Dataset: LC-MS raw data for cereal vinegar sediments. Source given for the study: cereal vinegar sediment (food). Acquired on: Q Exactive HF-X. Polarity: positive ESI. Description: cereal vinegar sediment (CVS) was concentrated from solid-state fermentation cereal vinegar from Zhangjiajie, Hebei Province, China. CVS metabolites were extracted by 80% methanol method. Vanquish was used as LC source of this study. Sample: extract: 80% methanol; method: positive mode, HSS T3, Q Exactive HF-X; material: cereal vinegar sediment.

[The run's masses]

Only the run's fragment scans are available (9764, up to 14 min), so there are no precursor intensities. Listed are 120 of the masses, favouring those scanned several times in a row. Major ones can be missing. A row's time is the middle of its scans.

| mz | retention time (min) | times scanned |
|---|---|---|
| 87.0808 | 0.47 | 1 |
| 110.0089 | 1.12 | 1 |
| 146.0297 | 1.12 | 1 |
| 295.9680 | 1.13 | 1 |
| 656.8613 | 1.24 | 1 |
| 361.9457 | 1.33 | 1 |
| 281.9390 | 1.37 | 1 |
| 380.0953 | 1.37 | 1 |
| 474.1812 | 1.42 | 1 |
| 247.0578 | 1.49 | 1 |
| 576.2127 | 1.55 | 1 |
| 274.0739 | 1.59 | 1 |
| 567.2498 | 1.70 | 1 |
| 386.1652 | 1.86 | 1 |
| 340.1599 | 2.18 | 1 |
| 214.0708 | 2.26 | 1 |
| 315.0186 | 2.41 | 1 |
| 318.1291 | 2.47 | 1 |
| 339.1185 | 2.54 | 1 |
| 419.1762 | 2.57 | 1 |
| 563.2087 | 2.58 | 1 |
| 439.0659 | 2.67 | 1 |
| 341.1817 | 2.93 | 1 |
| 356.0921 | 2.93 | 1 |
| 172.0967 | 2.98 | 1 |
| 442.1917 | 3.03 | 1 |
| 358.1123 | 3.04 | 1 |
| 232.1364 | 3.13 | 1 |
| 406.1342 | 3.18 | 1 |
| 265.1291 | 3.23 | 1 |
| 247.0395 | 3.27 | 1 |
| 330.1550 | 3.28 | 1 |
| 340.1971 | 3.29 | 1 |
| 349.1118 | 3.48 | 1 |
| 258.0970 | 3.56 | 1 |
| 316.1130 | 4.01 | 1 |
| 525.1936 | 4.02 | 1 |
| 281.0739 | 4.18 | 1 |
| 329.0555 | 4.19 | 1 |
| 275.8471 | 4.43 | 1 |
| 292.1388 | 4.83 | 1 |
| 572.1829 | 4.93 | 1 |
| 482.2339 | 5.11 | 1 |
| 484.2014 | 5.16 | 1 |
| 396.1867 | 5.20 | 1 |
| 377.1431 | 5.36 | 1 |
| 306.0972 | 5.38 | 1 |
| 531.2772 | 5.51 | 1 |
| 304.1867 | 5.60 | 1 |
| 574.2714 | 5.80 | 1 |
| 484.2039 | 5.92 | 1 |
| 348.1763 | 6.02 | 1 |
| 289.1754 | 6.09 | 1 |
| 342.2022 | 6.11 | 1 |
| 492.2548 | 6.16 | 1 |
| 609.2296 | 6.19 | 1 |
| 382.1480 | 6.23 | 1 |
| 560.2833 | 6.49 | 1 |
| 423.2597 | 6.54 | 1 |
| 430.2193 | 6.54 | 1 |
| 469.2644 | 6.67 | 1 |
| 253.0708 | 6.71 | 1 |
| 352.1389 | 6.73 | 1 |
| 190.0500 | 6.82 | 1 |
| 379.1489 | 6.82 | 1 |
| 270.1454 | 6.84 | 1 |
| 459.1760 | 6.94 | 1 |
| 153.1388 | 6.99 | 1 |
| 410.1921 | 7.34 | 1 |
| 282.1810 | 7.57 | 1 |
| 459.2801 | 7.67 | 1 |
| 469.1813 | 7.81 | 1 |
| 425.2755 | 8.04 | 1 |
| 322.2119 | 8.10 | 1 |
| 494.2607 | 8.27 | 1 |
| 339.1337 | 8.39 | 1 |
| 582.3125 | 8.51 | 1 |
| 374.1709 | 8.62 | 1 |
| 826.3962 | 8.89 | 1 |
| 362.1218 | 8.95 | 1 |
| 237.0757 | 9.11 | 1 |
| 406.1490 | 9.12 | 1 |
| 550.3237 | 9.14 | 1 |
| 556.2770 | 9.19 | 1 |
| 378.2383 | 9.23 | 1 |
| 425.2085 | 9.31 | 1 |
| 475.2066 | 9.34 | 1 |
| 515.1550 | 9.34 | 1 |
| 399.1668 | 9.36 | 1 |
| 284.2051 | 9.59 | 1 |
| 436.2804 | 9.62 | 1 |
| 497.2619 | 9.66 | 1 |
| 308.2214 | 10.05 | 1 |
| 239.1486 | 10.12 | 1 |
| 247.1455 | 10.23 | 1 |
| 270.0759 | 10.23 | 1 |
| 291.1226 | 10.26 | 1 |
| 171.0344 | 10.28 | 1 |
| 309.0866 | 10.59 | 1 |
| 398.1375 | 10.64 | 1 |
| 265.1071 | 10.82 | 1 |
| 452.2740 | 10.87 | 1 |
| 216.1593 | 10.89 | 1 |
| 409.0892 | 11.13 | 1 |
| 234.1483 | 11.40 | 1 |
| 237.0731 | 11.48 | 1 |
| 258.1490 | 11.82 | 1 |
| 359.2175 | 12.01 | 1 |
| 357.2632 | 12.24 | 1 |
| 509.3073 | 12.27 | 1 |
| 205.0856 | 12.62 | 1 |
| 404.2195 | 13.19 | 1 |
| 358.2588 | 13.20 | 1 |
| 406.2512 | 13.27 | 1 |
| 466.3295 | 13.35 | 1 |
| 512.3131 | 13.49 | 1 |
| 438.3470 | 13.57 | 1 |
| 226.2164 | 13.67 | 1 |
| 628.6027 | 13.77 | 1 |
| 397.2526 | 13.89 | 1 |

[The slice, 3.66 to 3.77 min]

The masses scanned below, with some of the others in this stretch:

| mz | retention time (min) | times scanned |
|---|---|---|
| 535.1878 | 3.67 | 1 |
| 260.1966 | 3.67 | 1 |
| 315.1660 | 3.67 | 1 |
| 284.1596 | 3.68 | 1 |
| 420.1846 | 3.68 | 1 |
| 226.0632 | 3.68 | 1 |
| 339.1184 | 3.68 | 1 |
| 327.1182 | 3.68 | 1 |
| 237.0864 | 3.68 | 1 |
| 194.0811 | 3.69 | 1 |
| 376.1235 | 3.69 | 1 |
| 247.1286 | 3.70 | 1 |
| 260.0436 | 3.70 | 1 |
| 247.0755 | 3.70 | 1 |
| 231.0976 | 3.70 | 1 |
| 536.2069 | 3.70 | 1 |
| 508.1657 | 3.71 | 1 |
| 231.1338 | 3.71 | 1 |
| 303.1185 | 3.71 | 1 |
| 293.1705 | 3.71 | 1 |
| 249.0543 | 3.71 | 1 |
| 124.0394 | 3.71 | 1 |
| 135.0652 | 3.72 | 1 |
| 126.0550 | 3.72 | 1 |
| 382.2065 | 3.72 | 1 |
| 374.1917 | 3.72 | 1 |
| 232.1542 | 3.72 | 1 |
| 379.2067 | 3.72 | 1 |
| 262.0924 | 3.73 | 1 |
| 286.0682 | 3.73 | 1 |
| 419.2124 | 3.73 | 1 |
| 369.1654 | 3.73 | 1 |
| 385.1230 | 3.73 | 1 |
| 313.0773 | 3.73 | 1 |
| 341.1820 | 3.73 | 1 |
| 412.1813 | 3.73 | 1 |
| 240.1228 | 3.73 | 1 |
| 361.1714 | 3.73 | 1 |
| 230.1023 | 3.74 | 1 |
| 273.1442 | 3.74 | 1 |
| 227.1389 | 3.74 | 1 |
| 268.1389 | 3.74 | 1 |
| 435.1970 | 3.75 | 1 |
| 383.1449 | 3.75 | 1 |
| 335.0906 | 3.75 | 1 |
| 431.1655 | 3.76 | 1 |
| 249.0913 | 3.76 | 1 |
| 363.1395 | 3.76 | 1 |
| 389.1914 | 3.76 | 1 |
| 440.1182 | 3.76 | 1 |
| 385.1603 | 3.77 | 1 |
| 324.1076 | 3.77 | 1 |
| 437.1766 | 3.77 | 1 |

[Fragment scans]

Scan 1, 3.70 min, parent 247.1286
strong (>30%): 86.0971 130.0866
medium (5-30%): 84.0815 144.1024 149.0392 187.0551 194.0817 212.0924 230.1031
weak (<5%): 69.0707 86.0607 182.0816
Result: C10H19N2O5+; most likely C10H18N2O5 as [M+H]+. No structure assigned. Likely class: Carboxylic acids and derivatives.
Chance of each structure for C10H18N2O5 [M+H]+:
  Leu-Asp, CC(C)CC(N)C(=O)NC(CC(=O)O)C(=O)O (0.08)
  Ile-Asp, CCC(C)C(N)C(=O)NC(CC(=O)O)C(=O)O (0.05)
  other (0.87)

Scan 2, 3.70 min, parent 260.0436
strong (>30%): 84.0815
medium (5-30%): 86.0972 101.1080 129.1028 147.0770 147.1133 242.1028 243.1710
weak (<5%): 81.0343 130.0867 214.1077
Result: Tentative formulas, best first: C6H14NO8S+ 0.08. By mass alone: 84.0815 C5H10N+. Commonly read as 84.0815 (lysine or pipecolate immonium), though other structures fit.

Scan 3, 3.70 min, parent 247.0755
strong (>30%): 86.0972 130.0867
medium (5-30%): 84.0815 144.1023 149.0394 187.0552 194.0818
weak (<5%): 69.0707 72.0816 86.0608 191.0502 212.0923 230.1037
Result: Precursor loses C2H4O2 to 187.0552. By mass alone: 144.1023 C7H14NO2+, 130.0867 C6H12NO2+, 86.0972 C5H12N+, 84.0815 C5H10N+. Commonly read as 86.0972 (leucine or isoleucine immonium), though other structures fit.

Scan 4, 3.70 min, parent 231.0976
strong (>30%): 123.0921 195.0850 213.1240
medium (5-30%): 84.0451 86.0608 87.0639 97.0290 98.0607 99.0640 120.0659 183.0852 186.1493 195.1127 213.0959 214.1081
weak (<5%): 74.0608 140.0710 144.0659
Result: By mass alone: 123.0921 C7H11N2+, 120.0659 C4H10NO3+, 98.0607 C5H8NO+, 86.0608 C4H8NO+, 84.0451 C4H6NO+.

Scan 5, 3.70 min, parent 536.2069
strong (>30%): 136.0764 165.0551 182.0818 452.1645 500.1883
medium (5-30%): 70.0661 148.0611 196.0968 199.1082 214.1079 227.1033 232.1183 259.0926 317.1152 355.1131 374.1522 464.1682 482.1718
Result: Precursor loses 2 H2O to 500.1883. By mass alone: 148.0611 C5H10NO4+, 136.0764 C8H10NO+. Commonly read as 136.0764 (tyrosine immonium), though other structures fit.

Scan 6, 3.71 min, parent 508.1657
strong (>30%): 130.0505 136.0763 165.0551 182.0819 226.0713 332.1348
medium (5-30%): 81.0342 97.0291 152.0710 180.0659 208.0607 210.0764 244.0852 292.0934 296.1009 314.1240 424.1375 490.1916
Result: Fragments: 226.0713 C10H12NO5+, 182.0819 C9H12NO3+, 165.0551 C9H9O3+, 136.0763 C8H10NO+. Tentative composition C20H30NO14+.

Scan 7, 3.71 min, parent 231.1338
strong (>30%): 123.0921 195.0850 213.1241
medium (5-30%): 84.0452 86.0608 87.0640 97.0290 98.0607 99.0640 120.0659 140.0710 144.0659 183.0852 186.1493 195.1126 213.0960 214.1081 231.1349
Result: Tentative composition C10H19N2O4+. Possibly formed in the source.

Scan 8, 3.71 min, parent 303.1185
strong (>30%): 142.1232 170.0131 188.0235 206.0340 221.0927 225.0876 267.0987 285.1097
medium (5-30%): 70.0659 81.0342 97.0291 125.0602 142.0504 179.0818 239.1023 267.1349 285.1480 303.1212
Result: Assigned ions: 285.1097 C12H17N2O6+, 225.0876 C10H13N2O4+, 221.0927 C11H13N2O3+, 142.1232 C8H16NO+. C12H19N2O7+; most likely C12H18N2O7 as [M+H]+. No structure assigned.

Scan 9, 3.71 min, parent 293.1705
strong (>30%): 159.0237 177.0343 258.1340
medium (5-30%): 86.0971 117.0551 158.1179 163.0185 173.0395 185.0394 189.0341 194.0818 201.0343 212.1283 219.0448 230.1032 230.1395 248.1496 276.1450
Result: C12H25N2O6+; most likely C12H21NO6 as [M+NH4]+. No structure assigned. Much of the strong signal is not assigned to this ion.

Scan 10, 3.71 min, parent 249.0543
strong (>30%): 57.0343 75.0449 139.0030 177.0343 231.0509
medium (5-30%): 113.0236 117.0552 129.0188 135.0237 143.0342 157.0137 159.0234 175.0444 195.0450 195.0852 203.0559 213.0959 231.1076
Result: By mass alone: 129.0188 C5H5O4+, 117.0552 C5H9O3+, 113.0236 C5H5O3+, 75.0449 C3H7O2+, 57.0343 C3H5O+.

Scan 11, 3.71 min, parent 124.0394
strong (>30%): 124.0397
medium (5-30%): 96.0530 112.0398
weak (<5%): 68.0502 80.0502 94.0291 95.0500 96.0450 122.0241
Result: Composition C6H6NO2+; not identified further.

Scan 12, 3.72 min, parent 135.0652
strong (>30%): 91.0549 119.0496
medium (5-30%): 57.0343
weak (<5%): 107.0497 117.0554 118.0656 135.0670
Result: Tentative composition C5H11O4+. Another ion of the same compound would help confirm this. Much of the strong signal is not assigned to this ion.

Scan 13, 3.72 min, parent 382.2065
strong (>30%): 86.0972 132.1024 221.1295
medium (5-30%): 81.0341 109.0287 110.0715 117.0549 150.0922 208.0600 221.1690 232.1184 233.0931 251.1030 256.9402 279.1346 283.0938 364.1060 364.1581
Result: By mass alone: 150.0922 C9H12NO+, 132.1024 C6H14NO2+, 110.0715 C5H8N3+, 86.0972 C5H12N+, 81.0341 C5H5O+. Commonly read as 86.0972 (leucine or isoleucine immonium), though other structures fit.

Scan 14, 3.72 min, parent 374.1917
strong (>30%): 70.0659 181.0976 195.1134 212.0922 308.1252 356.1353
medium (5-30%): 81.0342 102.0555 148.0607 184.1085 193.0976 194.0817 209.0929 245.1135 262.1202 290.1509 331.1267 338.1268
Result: By mass alone: 102.0555 C4H8NO2+, 81.0342 C5H5O+, 70.0659 C4H8N+. Commonly read as 70.0659 (proline immonium), though other structures fit.

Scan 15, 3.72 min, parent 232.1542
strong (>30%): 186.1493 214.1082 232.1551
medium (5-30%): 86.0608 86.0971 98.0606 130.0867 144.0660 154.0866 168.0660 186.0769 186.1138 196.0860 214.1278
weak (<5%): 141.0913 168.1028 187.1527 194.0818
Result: Composition C11H22NO4+; not identified further. Likely class: Carboxylic acids and derivatives.

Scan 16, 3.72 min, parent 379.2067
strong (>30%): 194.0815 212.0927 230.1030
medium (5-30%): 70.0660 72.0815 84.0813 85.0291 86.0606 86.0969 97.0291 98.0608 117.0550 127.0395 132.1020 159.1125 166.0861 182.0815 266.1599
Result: Tentative formulas, best first: C16H31N2O8+ 0.21. By mass alone: 117.0550 C5H9O3+, 97.0291 C5H5O2+, 86.0606 C4H8NO+, 72.0815 C4H10N+, 70.0660 C4H8N+.

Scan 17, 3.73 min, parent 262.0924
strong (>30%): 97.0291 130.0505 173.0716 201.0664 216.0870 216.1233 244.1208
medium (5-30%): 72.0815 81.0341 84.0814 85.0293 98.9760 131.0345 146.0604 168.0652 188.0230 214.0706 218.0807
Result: Tentative composition C10H16NO7+. This spectrum alone may not be enough to confirm it.

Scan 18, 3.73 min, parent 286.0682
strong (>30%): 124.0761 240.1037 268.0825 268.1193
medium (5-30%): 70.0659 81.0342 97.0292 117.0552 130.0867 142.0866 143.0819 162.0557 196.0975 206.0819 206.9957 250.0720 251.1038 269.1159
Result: By mass alone: 142.0866 C7H12NO2+, 124.0761 C7H10NO+, 117.0552 C5H9O3+, 97.0292 C5H5O2+, 70.0659 C4H8N+. Commonly read as 70.0659 (proline immonium), though other structures fit.

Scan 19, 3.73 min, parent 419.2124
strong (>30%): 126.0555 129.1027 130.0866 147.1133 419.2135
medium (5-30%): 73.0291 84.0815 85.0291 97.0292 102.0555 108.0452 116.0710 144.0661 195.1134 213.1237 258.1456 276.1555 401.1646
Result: Assigned product ions: 147.1133 C6H15N2O2+, 130.0866 C6H12NO2+, 129.1027 C6H13N2O+, 126.0555 C6H8NO2+, 108.0452 C6H6NO+, 84.0815 C5H10N+. C17H31N4O8+; most likely C17H30N4O8 as [M+H]+. No structure assigned.

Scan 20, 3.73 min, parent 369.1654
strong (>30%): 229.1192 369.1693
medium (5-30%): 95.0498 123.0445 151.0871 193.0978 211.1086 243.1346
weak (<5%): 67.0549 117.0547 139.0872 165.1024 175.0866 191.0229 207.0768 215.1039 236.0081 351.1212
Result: Tentative composition C17H25N2O7+.

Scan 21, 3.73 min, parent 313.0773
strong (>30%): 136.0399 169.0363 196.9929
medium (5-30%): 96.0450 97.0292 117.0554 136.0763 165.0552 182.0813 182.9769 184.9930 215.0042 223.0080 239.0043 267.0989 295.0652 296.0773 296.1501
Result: By mass alone: 117.0554 C5H9O3+, 97.0292 C5H5O2+, 96.0450 C5H6NO+.

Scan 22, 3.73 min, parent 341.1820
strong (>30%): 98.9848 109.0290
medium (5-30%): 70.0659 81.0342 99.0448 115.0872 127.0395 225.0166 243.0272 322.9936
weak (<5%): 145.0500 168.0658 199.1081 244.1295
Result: By mass alone: 127.0395 C6H7O3+, 109.0290 C6H5O2+, 99.0448 C5H7O2+, 81.0342 C5H5O+, 70.0659 C4H8N+.

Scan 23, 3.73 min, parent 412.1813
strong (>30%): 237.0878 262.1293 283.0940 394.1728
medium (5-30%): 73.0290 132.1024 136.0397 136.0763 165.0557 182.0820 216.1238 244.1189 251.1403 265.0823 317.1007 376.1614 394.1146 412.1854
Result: Precursor loses H2O to 394.1728, 2 H2O to 376.1614. By mass alone: 136.0763 C8H10NO+, 132.1024 C6H14NO2+, 73.0290 C3H5O2+.

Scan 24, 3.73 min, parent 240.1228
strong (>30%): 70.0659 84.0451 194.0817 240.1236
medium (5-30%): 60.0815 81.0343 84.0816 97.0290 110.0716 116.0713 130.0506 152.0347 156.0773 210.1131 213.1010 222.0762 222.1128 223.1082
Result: [M+H]+ of C12H17NO4; a weak lead is 3-(4-hydroxyphenyl)-2-(2-hydroxypropylamino)propanoic acid, CC(O)CNC(Cc1ccc(O)cc1)C(=O)O or something close to it. Likely class: Carboxylic acids and derivatives. This scan alone may not settle the call.
Chance of each structure for C12H17NO4 [M+H]+:
  3-(4-hydroxyphenyl)-2-(2-hydroxypropylamino)propanoic acid, CC(O)CNC(Cc1ccc(O)cc1)C(=O)O (0.24)
  CC(CO)NC(Cc1ccc(O)cc1)C(=O)O (0.19)
  3-(4-hydroxyphenyl)-2-(3-hydroxypropylamino)propanoic acid, O=C(O)C(Cc1ccc(O)cc1)NCCCO (0.05)
  other (0.52)

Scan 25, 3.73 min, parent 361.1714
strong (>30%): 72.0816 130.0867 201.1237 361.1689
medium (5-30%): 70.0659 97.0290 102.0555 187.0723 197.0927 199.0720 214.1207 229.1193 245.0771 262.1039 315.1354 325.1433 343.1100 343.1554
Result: Tentative composition C14H25N4O7+. This spectrum alone may not be enough to confirm it.

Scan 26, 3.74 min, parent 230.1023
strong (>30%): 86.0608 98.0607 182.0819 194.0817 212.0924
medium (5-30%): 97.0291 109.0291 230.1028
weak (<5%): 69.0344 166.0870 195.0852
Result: Composition C10H16NO5+; not identified further.

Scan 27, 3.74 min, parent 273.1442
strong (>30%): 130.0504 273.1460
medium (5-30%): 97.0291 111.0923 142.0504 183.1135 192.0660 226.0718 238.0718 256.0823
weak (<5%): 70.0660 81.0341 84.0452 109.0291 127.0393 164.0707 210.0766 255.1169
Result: Tentative composition C12H21N2O5+. Another ion of the same compound would help confirm this.

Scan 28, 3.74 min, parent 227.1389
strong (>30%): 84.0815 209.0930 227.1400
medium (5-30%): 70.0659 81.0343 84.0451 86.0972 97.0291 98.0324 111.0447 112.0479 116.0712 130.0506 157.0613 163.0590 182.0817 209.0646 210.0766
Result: Assigned product ions: 157.0613 C6H9N2O3+, 111.0447 C6H7O2+, 84.0815 C5H10N+. C11H19N2O3+; most likely C11H18N2O3 as [M+H]+. No structure assigned. Likely class: Carboxylic acids and derivatives.

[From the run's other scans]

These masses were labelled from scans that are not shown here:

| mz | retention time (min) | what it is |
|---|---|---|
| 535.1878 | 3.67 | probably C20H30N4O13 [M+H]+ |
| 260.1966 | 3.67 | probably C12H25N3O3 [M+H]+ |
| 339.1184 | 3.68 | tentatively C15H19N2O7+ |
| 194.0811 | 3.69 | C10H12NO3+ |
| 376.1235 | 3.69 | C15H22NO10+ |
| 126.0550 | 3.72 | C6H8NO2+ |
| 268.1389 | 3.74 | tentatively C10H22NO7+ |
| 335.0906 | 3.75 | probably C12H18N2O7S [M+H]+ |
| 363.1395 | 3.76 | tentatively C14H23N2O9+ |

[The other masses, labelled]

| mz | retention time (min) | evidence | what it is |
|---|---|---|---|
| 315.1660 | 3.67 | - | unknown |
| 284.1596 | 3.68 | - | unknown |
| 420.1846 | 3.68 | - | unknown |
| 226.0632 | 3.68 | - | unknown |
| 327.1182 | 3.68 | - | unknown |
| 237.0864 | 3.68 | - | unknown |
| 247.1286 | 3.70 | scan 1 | probably C10H18N2O5 [M+H]+ |
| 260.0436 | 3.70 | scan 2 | unknown |
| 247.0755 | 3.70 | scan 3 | unknown |
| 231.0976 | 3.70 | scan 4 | unknown |
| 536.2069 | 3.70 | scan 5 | unknown |
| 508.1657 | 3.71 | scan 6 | tentatively C20H30NO14+ |
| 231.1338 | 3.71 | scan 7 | tentatively C10H19N2O4+ |
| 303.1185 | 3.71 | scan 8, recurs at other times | probably C12H18N2O7 [M+H]+ (perhaps background, or a peak's tail) |
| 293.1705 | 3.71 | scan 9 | probably C12H21NO6 [M+NH4]+ (the spectrum may be mixed) |
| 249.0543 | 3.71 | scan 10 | unknown |
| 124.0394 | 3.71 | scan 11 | C6H6NO2+ |
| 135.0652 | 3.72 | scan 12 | tentatively C5H11O4+ (the spectrum may be mixed) |
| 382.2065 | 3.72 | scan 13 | unknown |
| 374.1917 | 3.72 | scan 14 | unknown |
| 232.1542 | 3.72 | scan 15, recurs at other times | C11H22NO4+ (perhaps background, or a peak's tail) |
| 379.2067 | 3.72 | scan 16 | unknown |
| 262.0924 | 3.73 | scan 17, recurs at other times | tentatively C10H16NO7+ (perhaps background, or a peak's tail) |
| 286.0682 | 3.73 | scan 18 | unknown |
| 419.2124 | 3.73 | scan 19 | probably C17H30N4O8 [M+H]+ |
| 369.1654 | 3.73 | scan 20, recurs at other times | tentatively C17H25N2O7+ (perhaps background, or a peak's tail) |
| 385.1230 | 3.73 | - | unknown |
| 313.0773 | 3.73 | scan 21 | unknown |
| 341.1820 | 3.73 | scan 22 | unknown |
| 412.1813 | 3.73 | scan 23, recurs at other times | unknown (perhaps background, or a peak's tail) |
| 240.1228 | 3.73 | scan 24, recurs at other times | tentatively 3-(4-hydroxyphenyl)-2-(2-hydroxypropylamino)propanoic acid or an isomer, C12H17NO4 [M+H]+ (perhaps background, or a peak's tail) |
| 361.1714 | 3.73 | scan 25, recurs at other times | tentatively C14H25N4O7+ (perhaps background, or a peak's tail) |
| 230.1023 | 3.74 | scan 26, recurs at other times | C10H16NO5+ (perhaps background, or a peak's tail) |
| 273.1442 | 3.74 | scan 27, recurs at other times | tentatively C12H21N2O5+ (perhaps background, or a peak's tail) |
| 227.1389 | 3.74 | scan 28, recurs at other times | probably C11H18N2O3 [M+H]+ (perhaps background, or a peak's tail) |
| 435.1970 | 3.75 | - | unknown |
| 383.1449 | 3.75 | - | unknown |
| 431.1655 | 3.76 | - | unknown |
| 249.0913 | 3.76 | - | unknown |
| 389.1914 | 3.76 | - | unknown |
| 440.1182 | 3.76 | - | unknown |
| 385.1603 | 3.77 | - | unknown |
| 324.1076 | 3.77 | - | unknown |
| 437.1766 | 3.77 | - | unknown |